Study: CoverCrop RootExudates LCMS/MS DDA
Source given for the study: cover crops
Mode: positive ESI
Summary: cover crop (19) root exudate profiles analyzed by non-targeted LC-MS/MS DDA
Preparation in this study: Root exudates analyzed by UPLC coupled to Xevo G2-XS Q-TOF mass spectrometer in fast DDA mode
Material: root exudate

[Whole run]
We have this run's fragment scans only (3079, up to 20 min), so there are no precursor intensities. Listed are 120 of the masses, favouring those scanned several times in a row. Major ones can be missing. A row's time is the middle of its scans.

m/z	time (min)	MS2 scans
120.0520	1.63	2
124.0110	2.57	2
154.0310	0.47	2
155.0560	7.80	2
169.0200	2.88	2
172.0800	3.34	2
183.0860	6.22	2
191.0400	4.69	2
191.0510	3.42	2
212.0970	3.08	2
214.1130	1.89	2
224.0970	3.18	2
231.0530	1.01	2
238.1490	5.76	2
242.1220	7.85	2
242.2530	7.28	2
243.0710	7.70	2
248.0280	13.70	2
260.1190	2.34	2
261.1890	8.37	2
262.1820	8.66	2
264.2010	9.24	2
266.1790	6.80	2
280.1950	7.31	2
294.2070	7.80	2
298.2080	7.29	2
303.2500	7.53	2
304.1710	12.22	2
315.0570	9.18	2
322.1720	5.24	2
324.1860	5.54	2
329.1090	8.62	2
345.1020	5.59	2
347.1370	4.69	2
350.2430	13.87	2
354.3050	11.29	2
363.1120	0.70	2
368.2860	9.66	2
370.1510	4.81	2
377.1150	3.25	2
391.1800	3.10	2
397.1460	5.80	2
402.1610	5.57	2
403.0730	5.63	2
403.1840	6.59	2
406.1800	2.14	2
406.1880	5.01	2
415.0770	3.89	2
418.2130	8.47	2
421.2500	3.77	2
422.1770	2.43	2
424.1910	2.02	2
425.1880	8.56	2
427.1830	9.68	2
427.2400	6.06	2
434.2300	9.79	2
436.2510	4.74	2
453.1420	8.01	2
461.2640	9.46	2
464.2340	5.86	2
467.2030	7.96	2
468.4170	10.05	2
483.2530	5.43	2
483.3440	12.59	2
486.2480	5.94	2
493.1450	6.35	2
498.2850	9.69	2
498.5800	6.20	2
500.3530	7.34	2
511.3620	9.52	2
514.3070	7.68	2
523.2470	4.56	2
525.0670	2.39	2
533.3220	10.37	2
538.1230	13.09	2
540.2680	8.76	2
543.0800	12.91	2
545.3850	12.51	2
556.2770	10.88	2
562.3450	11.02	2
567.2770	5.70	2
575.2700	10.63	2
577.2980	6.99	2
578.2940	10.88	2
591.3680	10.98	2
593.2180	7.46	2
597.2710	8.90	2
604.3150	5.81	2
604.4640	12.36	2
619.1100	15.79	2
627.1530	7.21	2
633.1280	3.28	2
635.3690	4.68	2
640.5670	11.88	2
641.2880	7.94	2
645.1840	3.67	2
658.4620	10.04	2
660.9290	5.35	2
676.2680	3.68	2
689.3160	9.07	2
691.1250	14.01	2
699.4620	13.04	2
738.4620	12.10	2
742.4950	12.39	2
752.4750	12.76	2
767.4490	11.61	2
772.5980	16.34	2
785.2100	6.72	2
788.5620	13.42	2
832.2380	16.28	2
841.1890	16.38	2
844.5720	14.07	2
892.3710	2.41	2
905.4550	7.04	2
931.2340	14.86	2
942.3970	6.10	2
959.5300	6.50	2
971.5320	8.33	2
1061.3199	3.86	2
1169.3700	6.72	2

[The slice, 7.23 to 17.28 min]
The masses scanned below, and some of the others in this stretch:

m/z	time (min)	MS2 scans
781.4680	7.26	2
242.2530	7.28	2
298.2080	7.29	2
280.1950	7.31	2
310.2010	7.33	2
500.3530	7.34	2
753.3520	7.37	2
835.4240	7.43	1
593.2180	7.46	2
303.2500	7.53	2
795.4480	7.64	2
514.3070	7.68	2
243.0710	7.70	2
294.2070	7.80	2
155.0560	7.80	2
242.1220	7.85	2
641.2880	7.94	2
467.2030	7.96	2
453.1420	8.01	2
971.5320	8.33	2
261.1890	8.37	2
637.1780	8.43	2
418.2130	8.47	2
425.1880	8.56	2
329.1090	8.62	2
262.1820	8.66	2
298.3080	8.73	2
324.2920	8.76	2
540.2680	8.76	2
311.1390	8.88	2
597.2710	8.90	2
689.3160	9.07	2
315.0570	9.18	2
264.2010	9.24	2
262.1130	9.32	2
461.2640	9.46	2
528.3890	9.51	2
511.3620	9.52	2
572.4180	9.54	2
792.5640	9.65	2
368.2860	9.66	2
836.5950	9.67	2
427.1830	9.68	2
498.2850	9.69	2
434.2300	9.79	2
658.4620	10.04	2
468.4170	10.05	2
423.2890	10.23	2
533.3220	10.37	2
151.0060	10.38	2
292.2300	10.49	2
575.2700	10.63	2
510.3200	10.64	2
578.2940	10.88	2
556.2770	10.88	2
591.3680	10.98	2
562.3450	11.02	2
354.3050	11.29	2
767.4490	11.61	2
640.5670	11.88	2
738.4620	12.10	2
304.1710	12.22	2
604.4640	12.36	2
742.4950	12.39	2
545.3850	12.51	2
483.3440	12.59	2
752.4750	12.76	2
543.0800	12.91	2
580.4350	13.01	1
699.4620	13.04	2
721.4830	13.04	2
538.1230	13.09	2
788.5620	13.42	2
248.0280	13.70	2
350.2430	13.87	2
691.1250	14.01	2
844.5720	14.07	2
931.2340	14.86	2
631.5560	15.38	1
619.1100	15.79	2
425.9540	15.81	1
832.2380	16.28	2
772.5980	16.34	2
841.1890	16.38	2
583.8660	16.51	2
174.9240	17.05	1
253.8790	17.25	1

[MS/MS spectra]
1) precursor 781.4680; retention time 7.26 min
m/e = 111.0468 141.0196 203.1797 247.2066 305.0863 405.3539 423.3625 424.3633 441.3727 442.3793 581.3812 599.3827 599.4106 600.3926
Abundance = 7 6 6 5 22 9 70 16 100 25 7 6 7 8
Likely formula C42H68O13 ([M+H]+, ion C42H69O13+). Estimated probability 0.95.
Peaks:
- 141.0196 C6H5O4+
- 203.1797 C15H23+
- 247.2066 C17H27O+
- 305.0863 C12H17O9+
- 423.3625 C30H47O+
- 441.3727 C30H49O2+
- 599.3827 C32H55O10+ (loss of C10H14O3)

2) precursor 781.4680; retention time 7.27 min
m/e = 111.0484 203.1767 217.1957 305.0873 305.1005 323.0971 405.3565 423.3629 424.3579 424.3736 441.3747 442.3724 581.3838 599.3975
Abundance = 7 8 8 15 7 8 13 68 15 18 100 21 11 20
Likely formula C42H68O13 ([M+H]+, ion C42H69O13+). Estimated probability 0.95.
Peaks:
- 217.1957 C16H25+
- 305.0873 C12H17O9+
- 305.1005 C16H17O6+
- 323.0971 C12H19O10+
- 405.3565 C23H49O5+
- 423.3629 C30H47O+
- 441.3747 C30H49O2+
- 581.3838 C29H57O11+

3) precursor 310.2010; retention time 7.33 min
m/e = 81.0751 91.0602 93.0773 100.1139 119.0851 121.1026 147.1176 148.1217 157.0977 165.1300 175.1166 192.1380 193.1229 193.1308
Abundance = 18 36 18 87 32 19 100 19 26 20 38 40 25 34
Ion formula probably C17H28NO4+.

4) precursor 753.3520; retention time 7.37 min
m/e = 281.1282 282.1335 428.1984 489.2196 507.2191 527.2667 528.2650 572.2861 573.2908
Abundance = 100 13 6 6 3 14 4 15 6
Ion formula probably C41H49N6O8+. Estimated probability 0.51.
Peaks:
- 281.1282 C17H17N2O2+

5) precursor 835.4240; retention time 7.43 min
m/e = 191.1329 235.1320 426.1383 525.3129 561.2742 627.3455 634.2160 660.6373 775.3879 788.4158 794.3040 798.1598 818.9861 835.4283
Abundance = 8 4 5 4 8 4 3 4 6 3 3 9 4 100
Ion formula probably C42H68KO14+. Another ion of the same compound would help confirm this.

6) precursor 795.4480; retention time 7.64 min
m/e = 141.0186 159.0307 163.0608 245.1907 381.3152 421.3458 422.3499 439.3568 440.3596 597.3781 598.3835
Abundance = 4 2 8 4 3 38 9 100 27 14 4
Likely CC1(C)CC(=O)C2(C)CCC3(C)C(=CCC4C5(C)CCC(OC6OC(C(=O)O)C(O)C(O)C6OC6OC(CO)C(O)C(O)C6O)C(C)(CO)C5CCC43C)C2C1 or a close isomer (C42H66O14, [M+H]+). Estimated probability 0.79.
Peaks:
- 163.0608 C6H11O5+
- 245.1907 C17H25O+
- 421.3458 C30H45O+
- 439.3568 C30H47O2+
- 597.3781 C36H53O7+ (loss of C6H14O7)

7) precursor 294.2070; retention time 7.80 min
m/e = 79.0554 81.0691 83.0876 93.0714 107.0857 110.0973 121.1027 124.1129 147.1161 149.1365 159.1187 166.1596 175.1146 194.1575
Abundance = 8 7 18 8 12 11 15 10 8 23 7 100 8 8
Ion formula C17H28NO3+; adduct and structure open. Estimated probability 0.90.
Peaks:
- 79.0554 C6H7+
- 81.0691 C6H9+
- 93.0714 C7H9+
- 107.0857 C8H11+ (loss of C9H17NO3)
- 110.0973 C7H12N+ (loss of C10H16O3)
- 121.1027 C9H13+ (loss of C8H15NO3)
- 124.1129 C8H14N+ (loss of C9H14O3)
- 147.1161 C11H15+ (loss of C6H13NO3)
- 166.1596 C11H20N+ (loss of C6H8O3)

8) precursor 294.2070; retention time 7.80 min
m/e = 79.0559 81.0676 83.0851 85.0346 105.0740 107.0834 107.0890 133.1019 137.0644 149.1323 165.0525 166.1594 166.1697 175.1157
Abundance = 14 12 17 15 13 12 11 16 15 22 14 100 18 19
Ion formula probably C17H28NO3+. Estimated probability 0.80.
Peaks:
- 83.0851 C6H11+
- 133.1019 C10H13+ (loss of C7H15NO3)
- 149.1323 C11H17+ (loss of C6H11NO3)
- 166.1594 C11H20N+ (loss of C6H8O3)

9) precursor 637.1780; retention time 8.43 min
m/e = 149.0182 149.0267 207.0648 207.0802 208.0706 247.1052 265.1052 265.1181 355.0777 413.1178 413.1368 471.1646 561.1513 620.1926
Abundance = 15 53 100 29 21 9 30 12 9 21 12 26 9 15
Ion formula probably C29H33O16+. Estimated probability 0.55.
Peaks:
- 207.0648 C11H11O4+
- 207.0802 C15H11O+
- 265.1052 C14H17O5+
- 355.0777 C19H15O7+
- 413.1368 C26H21O5+
- 471.1646 C25H27O9+ (loss of C4H6O7)

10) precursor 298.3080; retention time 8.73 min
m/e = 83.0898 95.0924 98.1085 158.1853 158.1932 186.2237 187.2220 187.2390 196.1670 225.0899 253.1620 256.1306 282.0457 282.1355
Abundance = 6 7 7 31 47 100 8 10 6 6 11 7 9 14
Ion formula C19H40NO+; adduct and structure open. A better scan would help confirm this.

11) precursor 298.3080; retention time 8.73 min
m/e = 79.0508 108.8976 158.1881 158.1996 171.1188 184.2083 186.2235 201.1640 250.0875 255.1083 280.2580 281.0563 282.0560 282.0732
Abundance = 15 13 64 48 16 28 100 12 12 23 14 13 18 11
Ion formula probably C19H40NO+. A better scan would help confirm this.

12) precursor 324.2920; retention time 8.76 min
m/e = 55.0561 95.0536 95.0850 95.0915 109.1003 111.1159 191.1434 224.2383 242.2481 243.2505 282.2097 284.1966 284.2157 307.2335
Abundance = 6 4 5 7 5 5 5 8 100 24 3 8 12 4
Ion formula probably C20H38NO2+. Estimated probability 0.66.
Peaks:
- 95.0850 C7H11+
- 109.1003 C8H13+
- 111.1159 C8H15+
- 224.2383 C15H30N+ (loss of C5H8O2)
- 242.2481 C15H32NO+ (loss of C5H6O)

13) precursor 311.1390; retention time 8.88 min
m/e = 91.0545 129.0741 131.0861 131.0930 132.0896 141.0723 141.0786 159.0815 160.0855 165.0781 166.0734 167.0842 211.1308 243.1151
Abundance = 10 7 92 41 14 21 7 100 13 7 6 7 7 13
Ion formula probably C18H19N2O3+. Estimated probability 0.54.
Possible structures for C18H18N2O3 [M+H]+ (probability):
- CC1(c2ccccc2C(=O)NCc2ccc(C(=O)O)cn2)CC1: 0.13
- not listed: 0.87
Peaks:
- 91.0545 C7H7+
- 131.0861 C10H11+ (loss of C8H8N2O3)
- 159.0815 C11H11O+ (loss of C7H8N2O2)
- 167.0842 C13H11+ (loss of C5H8N2O3)
- 243.1151 C14H15N2O2+ (loss of C4H4O)

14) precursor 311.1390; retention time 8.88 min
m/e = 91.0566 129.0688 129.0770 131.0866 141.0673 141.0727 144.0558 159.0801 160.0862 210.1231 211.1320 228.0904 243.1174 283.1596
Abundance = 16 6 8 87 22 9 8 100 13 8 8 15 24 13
Ion formula probably C18H19N2O3+. Estimated probability 0.78.
Peaks:
- 129.0688 C10H9+ (loss of C8H10N2O3)
- 131.0866 C10H11+ (loss of C8H8N2O3)
- 141.0673 C6H9N2O2+ (loss of C12H10O)
- 159.0801 C11H11O+ (loss of C7H8N2O2)

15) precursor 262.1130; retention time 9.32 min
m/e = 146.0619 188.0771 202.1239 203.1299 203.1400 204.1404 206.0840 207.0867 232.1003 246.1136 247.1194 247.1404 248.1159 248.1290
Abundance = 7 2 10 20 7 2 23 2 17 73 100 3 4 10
Likely calcium adduct ion: CaC10H24NO2S+. Estimated probability 0.55.

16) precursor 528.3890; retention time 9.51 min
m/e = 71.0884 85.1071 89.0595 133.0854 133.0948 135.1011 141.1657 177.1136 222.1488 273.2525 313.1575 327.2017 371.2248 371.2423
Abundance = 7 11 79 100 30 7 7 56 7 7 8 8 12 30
Ion formula probably C29H54NO7+. Estimated probability 0.56.
Peaks:
- 222.1488 C13H20NO2+
- 371.2423 C20H35O6+ (loss of C9H19NO)

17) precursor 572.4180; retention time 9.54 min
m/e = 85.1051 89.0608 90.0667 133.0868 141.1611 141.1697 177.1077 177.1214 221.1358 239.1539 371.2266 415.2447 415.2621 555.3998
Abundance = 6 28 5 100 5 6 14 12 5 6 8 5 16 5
Ion formula probably C31H58NO8+. A better scan would help confirm this. Estimated probability 0.79.

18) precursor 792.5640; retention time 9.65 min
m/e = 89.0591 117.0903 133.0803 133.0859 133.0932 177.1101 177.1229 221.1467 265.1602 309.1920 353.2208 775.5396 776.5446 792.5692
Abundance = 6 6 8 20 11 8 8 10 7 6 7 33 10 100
Ion formula probably C38H82NO15+. A better scan would help confirm this. Estimated probability 0.83.
Peaks:
- 89.0591 C4H9O2+
- 117.0903 C6H13O2+
- 133.0859 C6H13O3+
- 265.1602 C19H21O+
- 309.1920 C14H29O7+
- 775.5396 C38H79O15+ (loss of NH3)
- 792.5692 precursor

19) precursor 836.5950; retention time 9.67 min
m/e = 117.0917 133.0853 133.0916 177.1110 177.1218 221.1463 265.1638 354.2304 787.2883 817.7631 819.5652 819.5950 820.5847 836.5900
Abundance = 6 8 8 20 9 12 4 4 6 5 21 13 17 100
Ion formula C40H86NO16+; adduct and structure open. A better scan would help confirm this.

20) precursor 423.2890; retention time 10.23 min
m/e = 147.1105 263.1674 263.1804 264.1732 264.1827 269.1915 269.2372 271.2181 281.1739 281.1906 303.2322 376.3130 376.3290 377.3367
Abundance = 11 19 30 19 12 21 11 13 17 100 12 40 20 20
Ion formula probably C28H39O3+. Estimated probability 0.57.
Peaks:
- 263.1804 C20H23+ (loss of C8H16O3)
- 269.1915 C19H25O+ (loss of C9H14O2)
- 281.1906 C20H25O+ (loss of C8H14O2)
- 303.2322 C20H31O2+ (loss of C8H8O)

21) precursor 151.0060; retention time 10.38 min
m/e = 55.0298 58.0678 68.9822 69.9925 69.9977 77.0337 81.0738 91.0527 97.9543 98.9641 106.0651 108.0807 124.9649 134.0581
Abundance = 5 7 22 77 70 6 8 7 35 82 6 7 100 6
Likely inorganic or metal-containing ion. Estimated probability 0.80.

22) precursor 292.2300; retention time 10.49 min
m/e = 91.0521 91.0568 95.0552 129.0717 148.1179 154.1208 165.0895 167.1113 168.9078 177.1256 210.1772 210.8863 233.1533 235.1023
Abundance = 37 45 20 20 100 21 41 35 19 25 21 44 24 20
Ion formula probably C18H30NO2+. A better scan would help confirm this.

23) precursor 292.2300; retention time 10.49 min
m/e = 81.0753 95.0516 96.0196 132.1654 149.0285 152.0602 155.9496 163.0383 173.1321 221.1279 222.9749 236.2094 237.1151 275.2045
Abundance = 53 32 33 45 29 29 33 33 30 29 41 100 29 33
Ion formula probably C18H30NO2+. A better scan would help confirm this.

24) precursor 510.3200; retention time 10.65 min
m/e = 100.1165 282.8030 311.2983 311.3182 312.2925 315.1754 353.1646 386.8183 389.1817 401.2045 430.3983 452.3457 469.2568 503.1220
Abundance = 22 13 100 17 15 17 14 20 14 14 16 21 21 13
Ion formula probably C24H49NO8P+. Some main peaks are unassigned, so the spectrum may be mixed.

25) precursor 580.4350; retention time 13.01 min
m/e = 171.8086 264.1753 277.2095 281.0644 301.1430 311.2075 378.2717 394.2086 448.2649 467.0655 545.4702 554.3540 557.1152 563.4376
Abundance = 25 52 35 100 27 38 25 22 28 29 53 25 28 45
Ion formula probably C30H63NO7P+.

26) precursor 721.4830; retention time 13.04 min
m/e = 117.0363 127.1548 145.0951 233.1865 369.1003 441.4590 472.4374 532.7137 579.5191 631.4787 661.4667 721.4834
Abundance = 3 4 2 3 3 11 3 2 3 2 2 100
Ion formula probably C39H71NaO8P+. Another ion of the same compound would help confirm this.

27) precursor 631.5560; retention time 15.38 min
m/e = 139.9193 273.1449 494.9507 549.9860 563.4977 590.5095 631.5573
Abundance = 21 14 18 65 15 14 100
Likely inorganic or metal-containing ion. Estimated probability 0.65.

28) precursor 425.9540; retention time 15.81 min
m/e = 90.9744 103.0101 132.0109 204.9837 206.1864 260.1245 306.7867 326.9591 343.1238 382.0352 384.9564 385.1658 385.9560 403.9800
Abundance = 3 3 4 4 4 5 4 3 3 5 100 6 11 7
Likely inorganic or metal-containing ion. Estimated probability 0.65.

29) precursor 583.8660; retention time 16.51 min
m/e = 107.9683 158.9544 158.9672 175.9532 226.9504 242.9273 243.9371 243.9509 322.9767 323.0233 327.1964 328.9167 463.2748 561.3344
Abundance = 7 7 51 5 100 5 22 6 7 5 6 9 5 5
Likely inorganic or metal-containing ion. Estimated probability 0.65.

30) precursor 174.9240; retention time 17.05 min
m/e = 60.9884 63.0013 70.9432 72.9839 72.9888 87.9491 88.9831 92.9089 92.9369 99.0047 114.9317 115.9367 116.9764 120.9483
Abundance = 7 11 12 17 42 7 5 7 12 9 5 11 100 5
Likely inorganic or metal-containing ion. Estimated probability 0.65.

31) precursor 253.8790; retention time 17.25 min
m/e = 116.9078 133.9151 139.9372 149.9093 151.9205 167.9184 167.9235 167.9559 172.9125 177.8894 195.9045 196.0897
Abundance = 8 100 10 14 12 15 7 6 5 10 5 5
Likely inorganic or metal-containing ion. Estimated probability 0.65.

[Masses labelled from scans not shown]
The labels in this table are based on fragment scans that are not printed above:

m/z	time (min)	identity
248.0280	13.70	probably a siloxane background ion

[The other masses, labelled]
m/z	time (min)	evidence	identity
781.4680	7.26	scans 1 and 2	probably C42H68O13 [M+H]+
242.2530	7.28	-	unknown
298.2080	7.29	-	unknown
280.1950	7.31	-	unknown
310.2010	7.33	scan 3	tentatively C17H28NO4+
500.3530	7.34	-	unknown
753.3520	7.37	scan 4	tentatively C41H49N6O8+
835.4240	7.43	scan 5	tentatively C42H68KO14+
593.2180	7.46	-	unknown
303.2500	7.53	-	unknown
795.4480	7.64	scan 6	likely CC1(C)CC(=O)C2(C)CCC3(C)C(=CCC4C5(C)CCC(OC6OC(C(=O)O)C(O)C(O)C6OC6OC(CO)C(O)C(O)C6O)C(C)(CO)C5CCC43C)C2C1 or an isomer, C42H66O14 [M+H]+
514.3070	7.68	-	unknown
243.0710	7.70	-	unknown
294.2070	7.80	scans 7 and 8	C17H28NO3+
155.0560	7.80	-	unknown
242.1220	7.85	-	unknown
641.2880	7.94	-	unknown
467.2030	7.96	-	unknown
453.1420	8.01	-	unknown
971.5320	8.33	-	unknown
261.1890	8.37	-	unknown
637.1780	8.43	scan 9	tentatively C29H33O16+
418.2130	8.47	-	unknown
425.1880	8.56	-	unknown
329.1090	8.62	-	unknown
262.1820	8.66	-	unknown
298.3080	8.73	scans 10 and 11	probably C19H40NO+
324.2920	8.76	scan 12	tentatively C20H38NO2+
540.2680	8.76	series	likely an ethoxylated polymer, in a series 44.026 Da apart in neutral mass
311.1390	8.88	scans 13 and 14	tentatively C18H19N2O3+
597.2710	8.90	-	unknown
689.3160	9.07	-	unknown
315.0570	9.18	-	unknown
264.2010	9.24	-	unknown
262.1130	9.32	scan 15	probably a calcium adduct ion
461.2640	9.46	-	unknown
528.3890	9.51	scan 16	tentatively C29H54NO7+, in a PEG-type series, so probably a contaminant
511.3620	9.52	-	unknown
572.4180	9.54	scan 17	tentatively C31H58NO8+, in a PEG-type series, so probably a contaminant
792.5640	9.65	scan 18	tentatively C38H82NO15+
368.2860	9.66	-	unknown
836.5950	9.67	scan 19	probably C40H86NO16+
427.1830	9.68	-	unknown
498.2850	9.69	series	likely an ethoxylated polymer, in a series 44.026 Da apart in neutral mass
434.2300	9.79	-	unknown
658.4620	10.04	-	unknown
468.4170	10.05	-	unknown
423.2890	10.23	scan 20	tentatively C28H39O3+
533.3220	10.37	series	likely an ethoxylated polymer, in a series 44.026 Da apart in neutral mass
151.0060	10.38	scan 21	probably an inorganic or metal-containing ion
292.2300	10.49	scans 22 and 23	tentatively C18H30NO2+
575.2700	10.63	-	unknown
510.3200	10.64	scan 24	tentatively C24H49NO8P+ (the spectrum may be mixed)
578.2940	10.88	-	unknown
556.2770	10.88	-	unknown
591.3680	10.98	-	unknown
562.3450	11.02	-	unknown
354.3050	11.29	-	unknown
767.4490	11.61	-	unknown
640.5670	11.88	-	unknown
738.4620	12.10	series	likely an ethoxylated polymer, in a series 44.026 Da apart in neutral mass
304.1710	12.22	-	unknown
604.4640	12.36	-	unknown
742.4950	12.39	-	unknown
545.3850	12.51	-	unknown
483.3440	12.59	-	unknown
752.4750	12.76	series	likely an ethoxylated polymer, in a series 44.026 Da apart in neutral mass
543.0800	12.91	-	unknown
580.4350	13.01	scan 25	tentatively C30H63NO7P+
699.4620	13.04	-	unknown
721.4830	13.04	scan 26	tentatively C39H71NaO8P+
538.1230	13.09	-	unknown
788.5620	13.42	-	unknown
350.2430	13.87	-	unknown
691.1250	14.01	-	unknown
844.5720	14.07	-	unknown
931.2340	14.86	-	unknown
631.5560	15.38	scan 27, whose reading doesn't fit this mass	unknown
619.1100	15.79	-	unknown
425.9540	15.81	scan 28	probably an inorganic or metal-containing ion
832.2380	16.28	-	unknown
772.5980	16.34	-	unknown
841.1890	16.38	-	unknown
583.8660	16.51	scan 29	probably an inorganic or metal-containing ion
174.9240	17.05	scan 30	probably an inorganic or metal-containing ion
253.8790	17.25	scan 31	probably an inorganic or metal-containing ion